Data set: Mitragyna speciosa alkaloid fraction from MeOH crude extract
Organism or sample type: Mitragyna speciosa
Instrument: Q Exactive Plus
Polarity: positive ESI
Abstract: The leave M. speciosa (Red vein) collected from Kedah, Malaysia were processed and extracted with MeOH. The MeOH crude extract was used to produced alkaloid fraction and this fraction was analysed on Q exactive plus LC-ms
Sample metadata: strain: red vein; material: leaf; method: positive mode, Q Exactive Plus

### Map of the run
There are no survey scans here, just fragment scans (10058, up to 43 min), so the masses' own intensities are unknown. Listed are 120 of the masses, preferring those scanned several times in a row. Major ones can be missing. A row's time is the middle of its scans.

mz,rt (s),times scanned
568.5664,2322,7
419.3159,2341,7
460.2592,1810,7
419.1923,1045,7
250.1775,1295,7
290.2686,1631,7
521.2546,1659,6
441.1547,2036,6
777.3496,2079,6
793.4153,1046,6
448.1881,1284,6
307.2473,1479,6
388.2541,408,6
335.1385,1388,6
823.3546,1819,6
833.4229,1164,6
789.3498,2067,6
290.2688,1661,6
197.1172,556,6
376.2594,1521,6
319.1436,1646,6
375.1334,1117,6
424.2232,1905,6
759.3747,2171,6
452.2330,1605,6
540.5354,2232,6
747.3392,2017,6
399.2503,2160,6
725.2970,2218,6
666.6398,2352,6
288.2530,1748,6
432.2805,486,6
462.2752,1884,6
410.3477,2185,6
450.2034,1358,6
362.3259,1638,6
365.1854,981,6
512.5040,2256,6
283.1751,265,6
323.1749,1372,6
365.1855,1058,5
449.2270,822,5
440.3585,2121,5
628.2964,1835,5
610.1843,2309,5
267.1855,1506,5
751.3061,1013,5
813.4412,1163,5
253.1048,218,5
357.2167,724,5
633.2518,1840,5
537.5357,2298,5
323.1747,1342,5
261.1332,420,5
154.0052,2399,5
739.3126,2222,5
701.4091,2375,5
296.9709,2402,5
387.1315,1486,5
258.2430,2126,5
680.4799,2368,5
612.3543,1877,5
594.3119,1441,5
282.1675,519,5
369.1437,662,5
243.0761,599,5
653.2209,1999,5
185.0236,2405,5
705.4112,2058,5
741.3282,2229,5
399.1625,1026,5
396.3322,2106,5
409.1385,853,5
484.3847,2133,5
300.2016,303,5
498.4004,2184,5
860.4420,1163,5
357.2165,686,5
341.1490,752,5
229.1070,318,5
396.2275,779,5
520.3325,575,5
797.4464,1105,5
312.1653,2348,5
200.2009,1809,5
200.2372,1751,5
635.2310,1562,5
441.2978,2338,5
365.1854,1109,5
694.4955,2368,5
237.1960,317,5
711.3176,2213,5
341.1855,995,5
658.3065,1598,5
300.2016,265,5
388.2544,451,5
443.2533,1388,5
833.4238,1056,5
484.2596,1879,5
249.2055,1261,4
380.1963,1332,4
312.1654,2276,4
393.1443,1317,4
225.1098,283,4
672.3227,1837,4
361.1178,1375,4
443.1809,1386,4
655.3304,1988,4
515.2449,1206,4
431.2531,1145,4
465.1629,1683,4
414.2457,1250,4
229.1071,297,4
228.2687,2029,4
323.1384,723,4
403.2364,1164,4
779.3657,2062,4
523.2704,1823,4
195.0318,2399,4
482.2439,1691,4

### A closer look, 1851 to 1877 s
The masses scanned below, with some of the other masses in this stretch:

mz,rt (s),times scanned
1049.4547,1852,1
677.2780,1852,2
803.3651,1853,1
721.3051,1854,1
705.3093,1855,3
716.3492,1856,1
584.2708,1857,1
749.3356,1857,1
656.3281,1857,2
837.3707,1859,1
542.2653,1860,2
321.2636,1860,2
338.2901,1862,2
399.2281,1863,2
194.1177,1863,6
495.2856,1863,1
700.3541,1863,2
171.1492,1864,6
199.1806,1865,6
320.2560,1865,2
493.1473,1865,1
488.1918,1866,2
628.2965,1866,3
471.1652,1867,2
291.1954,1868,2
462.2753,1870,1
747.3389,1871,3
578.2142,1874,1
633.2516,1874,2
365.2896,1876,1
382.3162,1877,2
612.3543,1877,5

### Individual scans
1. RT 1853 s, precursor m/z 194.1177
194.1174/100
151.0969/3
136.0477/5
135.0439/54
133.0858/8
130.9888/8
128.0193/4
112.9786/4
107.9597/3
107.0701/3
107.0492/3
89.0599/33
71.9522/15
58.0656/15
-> Ion formula C11H16NO2+; adduct and structure open. A better scan would help confirm this.
Structure candidates for C11H16NO2 [M]+, most likely first:
(4-carboxyphenyl)methyl-trimethylazanium, C[N+](C)(C)Cc1ccc(C(=O)O)cc1, p=0.37
something else, p=0.63
Peak assignments:
m/z 194.1174 C11H16NO2+ (precursor)
m/z 135.0439 C8H7O2+ (C3H9N lost)
m/z 107.0492 C7H7O+ (C4H9NO lost)
m/z 58.0656 C3H8N+

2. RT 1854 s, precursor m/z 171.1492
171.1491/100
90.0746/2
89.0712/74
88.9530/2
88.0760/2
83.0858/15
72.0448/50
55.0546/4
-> Likely formula C9H18N2O ([M+H]+, ion C9H19N2O+).
Structure candidates for C9H18N2O [M+H]+, most likely first:
3-Cyclohexyl-1,1-dimethylurea, CN(C)C(=O)NC1CCCCC1, p=0.14
something else, p=0.86
Peak assignments:
m/z 171.1491 C9H19N2O+ (precursor)
m/z 89.0712 C3H9N2O+ (C6H10 lost)
m/z 83.0858 C6H11+ (C3H8N2O lost)
m/z 72.0448 C3H6NO+ (C6H13N lost)
m/z 55.0546 C4H7+

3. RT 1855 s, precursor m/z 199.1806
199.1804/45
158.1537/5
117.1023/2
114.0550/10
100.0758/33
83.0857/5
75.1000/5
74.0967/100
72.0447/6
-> Likely formula C11H22N2O ([M+H]+, ion C11H23N2O+). Likely class: Organic carbonic acids and derivatives.
Structure candidates for C11H22N2O [M+H]+, most likely first:
3-cyclohexyl-1,1-diethylurea, CCN(CC)C(=O)NC1CCCCC1, p=0.20
something else, p=0.80
Peak assignments:
m/z 199.1804 C11H23N2O+ (precursor)
m/z 158.1537 C9H20NO+ (C2H3N lost)
m/z 100.0758 C5H10NO+ (C6H13N lost)
m/z 83.0857 C6H11+
m/z 74.0967 C4H12N+
m/z 72.0447 C3H6NO+

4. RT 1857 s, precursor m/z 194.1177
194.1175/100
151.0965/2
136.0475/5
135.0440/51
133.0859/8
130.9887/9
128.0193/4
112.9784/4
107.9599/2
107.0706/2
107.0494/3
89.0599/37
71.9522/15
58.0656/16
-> Ion formula C11H16NO2+; adduct and structure open. A better scan would help confirm this.
Structure candidates for C11H16NO2 [M]+, most likely first:
(4-carboxyphenyl)methyl-trimethylazanium, C[N+](C)(C)Cc1ccc(C(=O)O)cc1, p=0.37
something else, p=0.63
Peak assignments:
m/z 194.1175 C11H16NO2+ (precursor)
m/z 135.0440 C8H7O2+ (C3H9N lost)
m/z 107.0494 C7H7O+ (C4H9NO lost)
m/z 58.0656 C3H8N+

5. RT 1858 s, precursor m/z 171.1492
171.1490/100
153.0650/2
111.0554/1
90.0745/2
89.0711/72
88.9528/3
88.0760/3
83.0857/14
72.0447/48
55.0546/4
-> Likely formula C9H18N2O ([M+H]+, ion C9H19N2O+).
Structure candidates for C9H18N2O [M+H]+, most likely first:
3-Cyclohexyl-1,1-dimethylurea, CN(C)C(=O)NC1CCCCC1, p=0.14
something else, p=0.86
Peak assignments:
m/z 171.1490 C9H19N2O+ (precursor)
m/z 89.0711 C3H9N2O+ (C6H10 lost)
m/z 88.0760 C4H10NO+ (C5H9N lost)
m/z 83.0857 C6H11+ (C3H8N2O lost)
m/z 72.0447 C3H6NO+ (C6H13N lost)
m/z 55.0546 C4H7+

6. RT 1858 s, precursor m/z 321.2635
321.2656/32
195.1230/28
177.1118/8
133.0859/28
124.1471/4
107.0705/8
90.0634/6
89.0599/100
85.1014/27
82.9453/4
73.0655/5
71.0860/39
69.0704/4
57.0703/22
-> Ion formula C17H37O5+; adduct and structure open. Likely class: Organooxygen compounds.
Peak assignments:
m/z 321.2656 C17H37O5+ (precursor)
m/z 195.1230 C8H19O5+
m/z 107.0705 C4H11O3+
m/z 85.1014 C6H13+
m/z 73.0655 C4H9O+
m/z 71.0860 C5H11+
m/z 69.0704 C5H9+
m/z 57.0703 C4H9+

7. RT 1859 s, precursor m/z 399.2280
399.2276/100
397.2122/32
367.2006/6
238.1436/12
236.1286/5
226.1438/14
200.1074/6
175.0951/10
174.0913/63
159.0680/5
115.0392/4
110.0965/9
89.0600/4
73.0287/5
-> Level 3: C23H30N2O4 | [M+H]+ | Mitragynine or isomer | CCC1CN2CCc3c([nH]c4cccc(OC)c34)C2CC1C(=COC)C(=O)OC. (Alkaloids and derivatives > Corynanthean-type alkaloids).
Peak assignments:
m/z 399.2276 C23H31N2O4+ (precursor)
m/z 367.2006 C22H27N2O3+ (CH4O lost)
m/z 238.1436 C13H20NO3+
m/z 226.1438 C12H20NO3+
m/z 200.1074 C13H14NO+
m/z 174.0913 C11H12NO+
m/z 110.0965 C7H12N+

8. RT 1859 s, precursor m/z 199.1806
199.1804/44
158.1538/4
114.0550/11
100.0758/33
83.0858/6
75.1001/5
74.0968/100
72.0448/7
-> Likely formula C11H22N2O ([M+H]+, ion C11H23N2O+). Likely class: Organic carbonic acids and derivatives.
Structure candidates for C11H22N2O [M+H]+, most likely first:
3-cyclohexyl-1,1-diethylurea, CCN(CC)C(=O)NC1CCCCC1, p=0.20
something else, p=0.80
Peak assignments:
m/z 199.1804 C11H23N2O+ (precursor)
m/z 158.1538 C9H20NO+ (C2H3N lost)
m/z 100.0758 C5H10NO+ (C6H13N lost)
m/z 83.0858 C6H11+
m/z 74.0968 C4H12N+
m/z 72.0448 C3H6NO+

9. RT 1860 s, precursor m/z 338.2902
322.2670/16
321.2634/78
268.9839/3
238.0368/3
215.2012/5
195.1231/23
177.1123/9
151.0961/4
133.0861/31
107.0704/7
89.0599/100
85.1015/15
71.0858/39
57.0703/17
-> Likely formula C17H36O5 ([M+NH4]+, ion C17H40NO5+). Likely class: Organooxygen compounds.
Structure candidates for C17H36O5 [M+NH4]+, most likely first:
2-[2-[2-(2-nonoxyethoxy)ethoxy]ethoxy]ethanol, CCCCCCCCCOCCOCCOCCOCCO, p=0.29
2-[2-[2-[2-(7-methyloctoxy)ethoxy]ethoxy]ethoxy]ethanol, CC(C)CCCCCCOCCOCCOCCOCCO, p=0.18
2-[2-[2-[2-(6-methyloctoxy)ethoxy]ethoxy]ethoxy]ethanol, CCC(C)CCCCCOCCOCCOCCOCCO, p=0.09
something else, p=0.44
Peak assignments:
m/z 321.2634 C17H37O5+ (NH3 lost)
m/z 195.1231 C8H19O5+
m/z 107.0704 C4H11O3+
m/z 85.1015 C6H13+
m/z 71.0858 C5H11+
m/z 57.0703 C4H9+

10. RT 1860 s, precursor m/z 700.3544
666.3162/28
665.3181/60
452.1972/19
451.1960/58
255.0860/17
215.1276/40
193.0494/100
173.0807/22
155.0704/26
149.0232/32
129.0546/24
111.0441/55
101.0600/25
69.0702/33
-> Neutral losses: H2O + NH3 to 665.3181. Low-mass fragments fit 101.0600 C5H9O2+, 69.0702 C5H9+. Candidate ion formulas, none certain: C34H54NO14+ 0.40.

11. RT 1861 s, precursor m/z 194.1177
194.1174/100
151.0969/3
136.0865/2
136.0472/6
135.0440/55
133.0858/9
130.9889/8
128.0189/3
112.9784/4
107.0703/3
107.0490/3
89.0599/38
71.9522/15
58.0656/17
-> Ion formula C11H16NO2+; adduct and structure open.
Structure candidates for C11H16NO2 [M]+, most likely first:
(4-carboxyphenyl)methyl-trimethylazanium, C[N+](C)(C)Cc1ccc(C(=O)O)cc1, p=0.23
something else, p=0.77
Peak assignments:
m/z 194.1174 C11H16NO2+ (precursor)
m/z 135.0440 C8H7O2+ (C3H9N lost)
m/z 107.0490 C7H7O+ (C4H9NO lost)
m/z 58.0656 C3H8N+

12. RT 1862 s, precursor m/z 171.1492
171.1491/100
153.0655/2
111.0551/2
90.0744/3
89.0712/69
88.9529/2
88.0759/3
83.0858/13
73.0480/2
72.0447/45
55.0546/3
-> Likely formula C9H18N2O ([M+H]+, ion C9H19N2O+).
Structure candidates for C9H18N2O [M+H]+, most likely first:
3-Cyclohexyl-1,1-dimethylurea, CN(C)C(=O)NC1CCCCC1, p=0.14
something else, p=0.86
Peak assignments:
m/z 171.1491 C9H19N2O+ (precursor)
m/z 89.0712 C3H9N2O+ (C6H10 lost)
m/z 88.0759 C4H10NO+ (C5H9N lost)
m/z 83.0858 C6H11+ (C3H8N2O lost)
m/z 72.0447 C3H6NO+ (C6H13N lost)
m/z 55.0546 C4H7+

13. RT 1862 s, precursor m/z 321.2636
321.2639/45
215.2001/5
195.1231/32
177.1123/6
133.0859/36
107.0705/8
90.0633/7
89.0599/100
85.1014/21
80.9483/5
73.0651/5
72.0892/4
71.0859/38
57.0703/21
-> Comes out with scan 9, and together they fit one molecule, C17H36O5, as [M+NH4]+ there and [M+H]+ here. So this ion is probably C17H37O5+.
Peak assignments:
m/z 321.2639 C17H37O5+ (precursor)
m/z 215.2001 C13H27O2+
m/z 195.1231 C8H19O5+
m/z 107.0705 C4H11O3+
m/z 85.1014 C6H13+
m/z 73.0651 C4H9O+
m/z 71.0859 C5H11+
m/z 57.0703 C4H9+

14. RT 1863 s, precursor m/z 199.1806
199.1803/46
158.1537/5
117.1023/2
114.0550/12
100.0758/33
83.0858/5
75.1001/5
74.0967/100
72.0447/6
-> Likely formula C11H22N2O ([M+H]+, ion C11H23N2O+). Likely class: Organic carbonic acids and derivatives.
Structure candidates for C11H22N2O [M+H]+, most likely first:
3-cyclohexyl-1,1-diethylurea, CCN(CC)C(=O)NC1CCCCC1, p=0.20
something else, p=0.80
Peak assignments:
m/z 199.1803 C11H23N2O+ (precursor)
m/z 158.1537 C9H20NO+ (C2H3N lost)
m/z 100.0758 C5H10NO+ (C6H13N lost)
m/z 83.0858 C6H11+
m/z 74.0967 C4H12N+
m/z 72.0447 C3H6NO+

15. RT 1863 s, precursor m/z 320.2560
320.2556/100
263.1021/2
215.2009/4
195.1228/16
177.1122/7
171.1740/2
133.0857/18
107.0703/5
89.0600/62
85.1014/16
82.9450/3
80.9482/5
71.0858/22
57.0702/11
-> Low-mass fragments fit 107.0703 C4H11O3+, 89.0600 C4H9O2+, 85.1014 C6H13+, 71.0858 C5H11+, 57.0702 C4H9+. Commonly read as 89.0600 (polyethylene glycol unit), though other structures fit.

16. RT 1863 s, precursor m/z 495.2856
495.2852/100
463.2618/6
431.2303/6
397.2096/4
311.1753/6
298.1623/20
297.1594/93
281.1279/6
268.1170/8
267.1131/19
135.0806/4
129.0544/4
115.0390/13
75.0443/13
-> Low-mass fragments fit 115.0390 C5H7O3+, 75.0443 C3H7O2+.

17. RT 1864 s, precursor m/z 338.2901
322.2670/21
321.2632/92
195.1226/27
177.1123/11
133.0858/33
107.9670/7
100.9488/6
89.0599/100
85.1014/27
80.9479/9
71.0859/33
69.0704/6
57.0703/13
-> Likely formula C17H36O5 ([M+NH4]+, ion C17H40NO5+). Likely class: Organooxygen compounds.
Structure candidates for C17H36O5 [M+NH4]+, most likely first:
2-[2-[2-(2-nonoxyethoxy)ethoxy]ethoxy]ethanol, CCCCCCCCCOCCOCCOCCOCCO, p=0.29
2-[2-[2-[2-(7-methyloctoxy)ethoxy]ethoxy]ethoxy]ethanol, CC(C)CCCCCCOCCOCCOCCOCCO, p=0.18
2-[2-[2-[2-(6-methyloctoxy)ethoxy]ethoxy]ethoxy]ethanol, CCC(C)CCCCCOCCOCCOCCOCCO, p=0.09
something else, p=0.44
Peak assignments:
m/z 321.2632 C17H37O5+ (NH3 lost)
m/z 195.1226 C8H19O5+
m/z 85.1014 C6H13+
m/z 71.0859 C5H11+
m/z 69.0704 C5H9+
m/z 57.0703 C4H9+

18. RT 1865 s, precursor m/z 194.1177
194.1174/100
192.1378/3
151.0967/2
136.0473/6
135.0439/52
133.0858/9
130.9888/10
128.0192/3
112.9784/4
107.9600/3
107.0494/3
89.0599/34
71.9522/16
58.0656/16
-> Ion formula C11H16NO2+; adduct and structure open. A better scan would help confirm this.
Structure candidates for C11H16NO2 [M]+, most likely first:
(4-carboxyphenyl)methyl-trimethylazanium, C[N+](C)(C)Cc1ccc(C(=O)O)cc1, p=0.37
something else, p=0.63
Peak assignments:
m/z 194.1174 C11H16NO2+ (precursor)
m/z 135.0439 C8H7O2+ (C3H9N lost)
m/z 107.0494 C7H7O+ (C4H9NO lost)
m/z 58.0656 C3H8N+

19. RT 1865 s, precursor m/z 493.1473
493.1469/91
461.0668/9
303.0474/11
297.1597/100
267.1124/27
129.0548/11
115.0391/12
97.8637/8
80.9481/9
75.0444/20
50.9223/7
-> Ion formula C25H26NaO9+; adduct and structure open. Another ion of the same compound would help confirm this.

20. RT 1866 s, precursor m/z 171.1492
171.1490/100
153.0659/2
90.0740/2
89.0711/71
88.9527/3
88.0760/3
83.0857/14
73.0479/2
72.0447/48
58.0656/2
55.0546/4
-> Likely formula C9H18N2O ([M+H]+, ion C9H19N2O+).
Structure candidates for C9H18N2O [M+H]+, most likely first:
3-Cyclohexyl-1,1-dimethylurea, CN(C)C(=O)NC1CCCCC1, p=0.14
something else, p=0.86
Peak assignments:
m/z 171.1490 C9H19N2O+ (precursor)
m/z 89.0711 C3H9N2O+ (C6H10 lost)
m/z 88.0760 C4H10NO+ (C5H9N lost)
m/z 83.0857 C6H11+ (C3H8N2O lost)
m/z 72.0447 C3H6NO+ (C6H13N lost)
m/z 55.0546 C4H7+

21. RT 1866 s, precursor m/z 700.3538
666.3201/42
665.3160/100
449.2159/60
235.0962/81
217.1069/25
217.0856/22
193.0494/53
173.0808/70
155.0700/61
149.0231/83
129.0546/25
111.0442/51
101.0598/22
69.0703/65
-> Neutral losses: H2O + NH3 to 665.3160. Low-mass fragments fit 69.0703 C5H9+.

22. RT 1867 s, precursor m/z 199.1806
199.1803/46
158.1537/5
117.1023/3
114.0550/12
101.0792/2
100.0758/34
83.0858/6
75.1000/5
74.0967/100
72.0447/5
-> Likely formula C11H22N2O ([M+H]+, ion C11H23N2O+). Likely class: Organic carbonic acids and derivatives.
Structure candidates for C11H22N2O [M+H]+, most likely first:
3-cyclohexyl-1,1-diethylurea, CCN(CC)C(=O)NC1CCCCC1, p=0.20
something else, p=0.80
Peak assignments:
m/z 199.1803 C11H23N2O+ (precursor)
m/z 158.1537 C9H20NO+ (C2H3N lost)
m/z 100.0758 C5H10NO+ (C6H13N lost)
m/z 83.0858 C6H11+
m/z 74.0967 C4H12N+
m/z 72.0447 C3H6NO+

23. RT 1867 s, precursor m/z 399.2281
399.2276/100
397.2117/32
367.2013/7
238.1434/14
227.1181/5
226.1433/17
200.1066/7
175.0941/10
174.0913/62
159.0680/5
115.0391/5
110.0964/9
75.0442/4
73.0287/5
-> Level 3: C23H30N2O4 | [M+H]+ | Mitragynine or isomer | CCC1CN2CCc3c([nH]c4cccc(OC)c34)C2CC1C(=COC)C(=O)OC. (Corynanthean-type alkaloids).
Peak assignments:
m/z 399.2276 C23H31N2O4+ (precursor)
m/z 367.2013 C22H27N2O3+ (CH4O lost)
m/z 238.1434 C13H20NO3+
m/z 226.1433 C12H20NO3+
m/z 200.1066 C13H14NO+
m/z 174.0913 C11H12NO+
m/z 110.0964 C7H12N+

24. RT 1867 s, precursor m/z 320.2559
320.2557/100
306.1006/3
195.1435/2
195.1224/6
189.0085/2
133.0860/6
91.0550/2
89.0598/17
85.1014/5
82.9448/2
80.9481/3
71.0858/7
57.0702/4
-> Low-mass fragments fit 91.0550 C7H7+, 89.0598 C4H9O2+, 85.1014 C6H13+, 71.0858 C5H11+, 57.0702 C4H9+. Commonly read as 89.0598 (polyethylene glycol unit), though other structures fit.

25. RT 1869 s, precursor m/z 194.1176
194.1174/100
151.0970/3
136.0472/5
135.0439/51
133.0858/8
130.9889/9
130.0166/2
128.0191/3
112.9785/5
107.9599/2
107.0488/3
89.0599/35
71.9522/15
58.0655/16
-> Ion formula C11H16NO2+; adduct and structure open. A better scan would help confirm this.
Structure candidates for C11H16NO2 [M]+, most likely first:
(4-carboxyphenyl)methyl-trimethylazanium, C[N+](C)(C)Cc1ccc(C(=O)O)cc1, p=0.37
something else, p=0.63
Peak assignments:
m/z 194.1174 C11H16NO2+ (precursor)
m/z 135.0439 C8H7O2+ (C3H9N lost)
m/z 107.0488 C7H7O+ (C4H9NO lost)
m/z 58.0655 C3H8N+

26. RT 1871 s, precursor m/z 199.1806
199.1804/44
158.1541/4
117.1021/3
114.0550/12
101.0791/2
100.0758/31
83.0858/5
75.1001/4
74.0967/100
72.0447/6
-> Likely formula C11H22N2O ([M+H]+, ion C11H23N2O+). Likely class: Organic carbonic acids and derivatives.
Structure candidates for C11H22N2O [M+H]+, most likely first:
3-cyclohexyl-1,1-diethylurea, CCN(CC)C(=O)NC1CCCCC1, p=0.20
something else, p=0.80
Peak assignments:
m/z 199.1804 C11H23N2O+ (precursor)
m/z 100.0758 C5H10NO+ (C6H13N lost)
m/z 83.0858 C6H11+
m/z 74.0967 C4H12N+
m/z 72.0447 C3H6NO+

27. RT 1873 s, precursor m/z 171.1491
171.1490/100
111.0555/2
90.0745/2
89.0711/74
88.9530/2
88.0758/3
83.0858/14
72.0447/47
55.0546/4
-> Likely formula C9H18N2O ([M+H]+, ion C9H19N2O+).
Structure candidates for C9H18N2O [M+H]+, most likely first:
3-Cyclohexyl-1,1-dimethylurea, CN(C)C(=O)NC1CCCCC1, p=0.14
something else, p=0.86
Peak assignments:
m/z 171.1490 C9H19N2O+ (precursor)
m/z 89.0711 C3H9N2O+ (C6H10 lost)
m/z 83.0858 C6H11+ (C3H8N2O lost)
m/z 72.0447 C3H6NO+ (C6H13N lost)
m/z 55.0546 C4H7+

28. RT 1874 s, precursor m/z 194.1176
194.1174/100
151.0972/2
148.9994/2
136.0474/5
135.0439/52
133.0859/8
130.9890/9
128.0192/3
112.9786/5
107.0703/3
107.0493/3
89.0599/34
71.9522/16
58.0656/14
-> Best ion formula, uncertain: C11H16NO2+. The call may need more than this one scan.
Structure candidates for C11H16NO2 [M]+, most likely first:
(4-carboxyphenyl)methyl-trimethylazanium, C[N+](C)(C)Cc1ccc(C(=O)O)cc1, p=0.30
something else, p=0.70
Peak assignments:
m/z 194.1174 C11H16NO2+ (precursor)
m/z 135.0439 C8H7O2+ (C3H9N lost)
m/z 107.0493 C7H7O+ (C4H9NO lost)
m/z 58.0656 C3H8N+

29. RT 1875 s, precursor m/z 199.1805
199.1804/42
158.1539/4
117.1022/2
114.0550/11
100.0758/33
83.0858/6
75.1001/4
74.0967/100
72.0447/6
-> Likely formula C11H22N2O ([M+H]+, ion C11H23N2O+). Likely class: Organic carbonic acids and derivatives.
Structure candidates for C11H22N2O [M+H]+, most likely first:
3-cyclohexyl-1,1-diethylurea, CCN(CC)C(=O)NC1CCCCC1, p=0.20
something else, p=0.80
Peak assignments:
m/z 199.1804 C11H23N2O+ (precursor)
m/z 100.0758 C5H10NO+ (C6H13N lost)
m/z 83.0858 C6H11+
m/z 74.0967 C4H12N+
m/z 72.0447 C3H6NO+

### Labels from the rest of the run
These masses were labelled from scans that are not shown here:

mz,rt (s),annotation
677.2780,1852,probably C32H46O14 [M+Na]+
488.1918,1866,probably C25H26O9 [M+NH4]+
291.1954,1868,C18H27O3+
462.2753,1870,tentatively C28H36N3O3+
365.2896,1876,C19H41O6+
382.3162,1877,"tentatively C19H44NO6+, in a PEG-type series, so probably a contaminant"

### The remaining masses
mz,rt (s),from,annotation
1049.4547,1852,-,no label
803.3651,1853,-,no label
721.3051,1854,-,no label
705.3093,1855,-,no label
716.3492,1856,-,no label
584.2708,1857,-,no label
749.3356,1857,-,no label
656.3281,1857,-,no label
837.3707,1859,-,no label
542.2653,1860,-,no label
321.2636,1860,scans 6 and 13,probably C17H36O5 [M+H]+
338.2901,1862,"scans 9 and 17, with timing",probably [M+NH4]+ of the molecule that gives 321.2636 (C17H36O5)
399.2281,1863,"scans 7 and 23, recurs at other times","tentatively Mitragynine or an isomer, C23H30N2O4 [M+H]+ (perhaps background, or a peak's tail)"
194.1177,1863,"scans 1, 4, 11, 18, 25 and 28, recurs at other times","probably C11H16NO2+ (perhaps background, or a peak's tail)"
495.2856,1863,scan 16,no label
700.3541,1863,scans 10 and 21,no label
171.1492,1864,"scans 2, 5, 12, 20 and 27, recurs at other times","probably C9H18N2O [M+H]+ (perhaps background, or a peak's tail)"
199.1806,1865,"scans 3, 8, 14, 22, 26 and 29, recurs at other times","probably C11H22N2O [M+H]+ (perhaps background, or a peak's tail)"
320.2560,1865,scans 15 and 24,no label
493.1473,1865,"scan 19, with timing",probably [M+Na]+ of the molecule that gives 488.1918 (C25H26O9)
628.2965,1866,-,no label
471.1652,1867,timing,probably [M+H]+ of the molecule that gives 488.1918 (C25H26O9)
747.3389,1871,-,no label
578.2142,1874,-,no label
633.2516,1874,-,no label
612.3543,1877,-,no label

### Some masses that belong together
- At 1860 s, 2 masses probably come from one molecule, C17H36O5: 321.2636 [M+H]+ and 338.2901 [M+NH4]+.
- At 1866 s, 3 masses probably come from one molecule, C25H26O9: 488.1918 [M+NH4]+, 471.1652 [M+H]+ and 493.1473 [M+Na]+.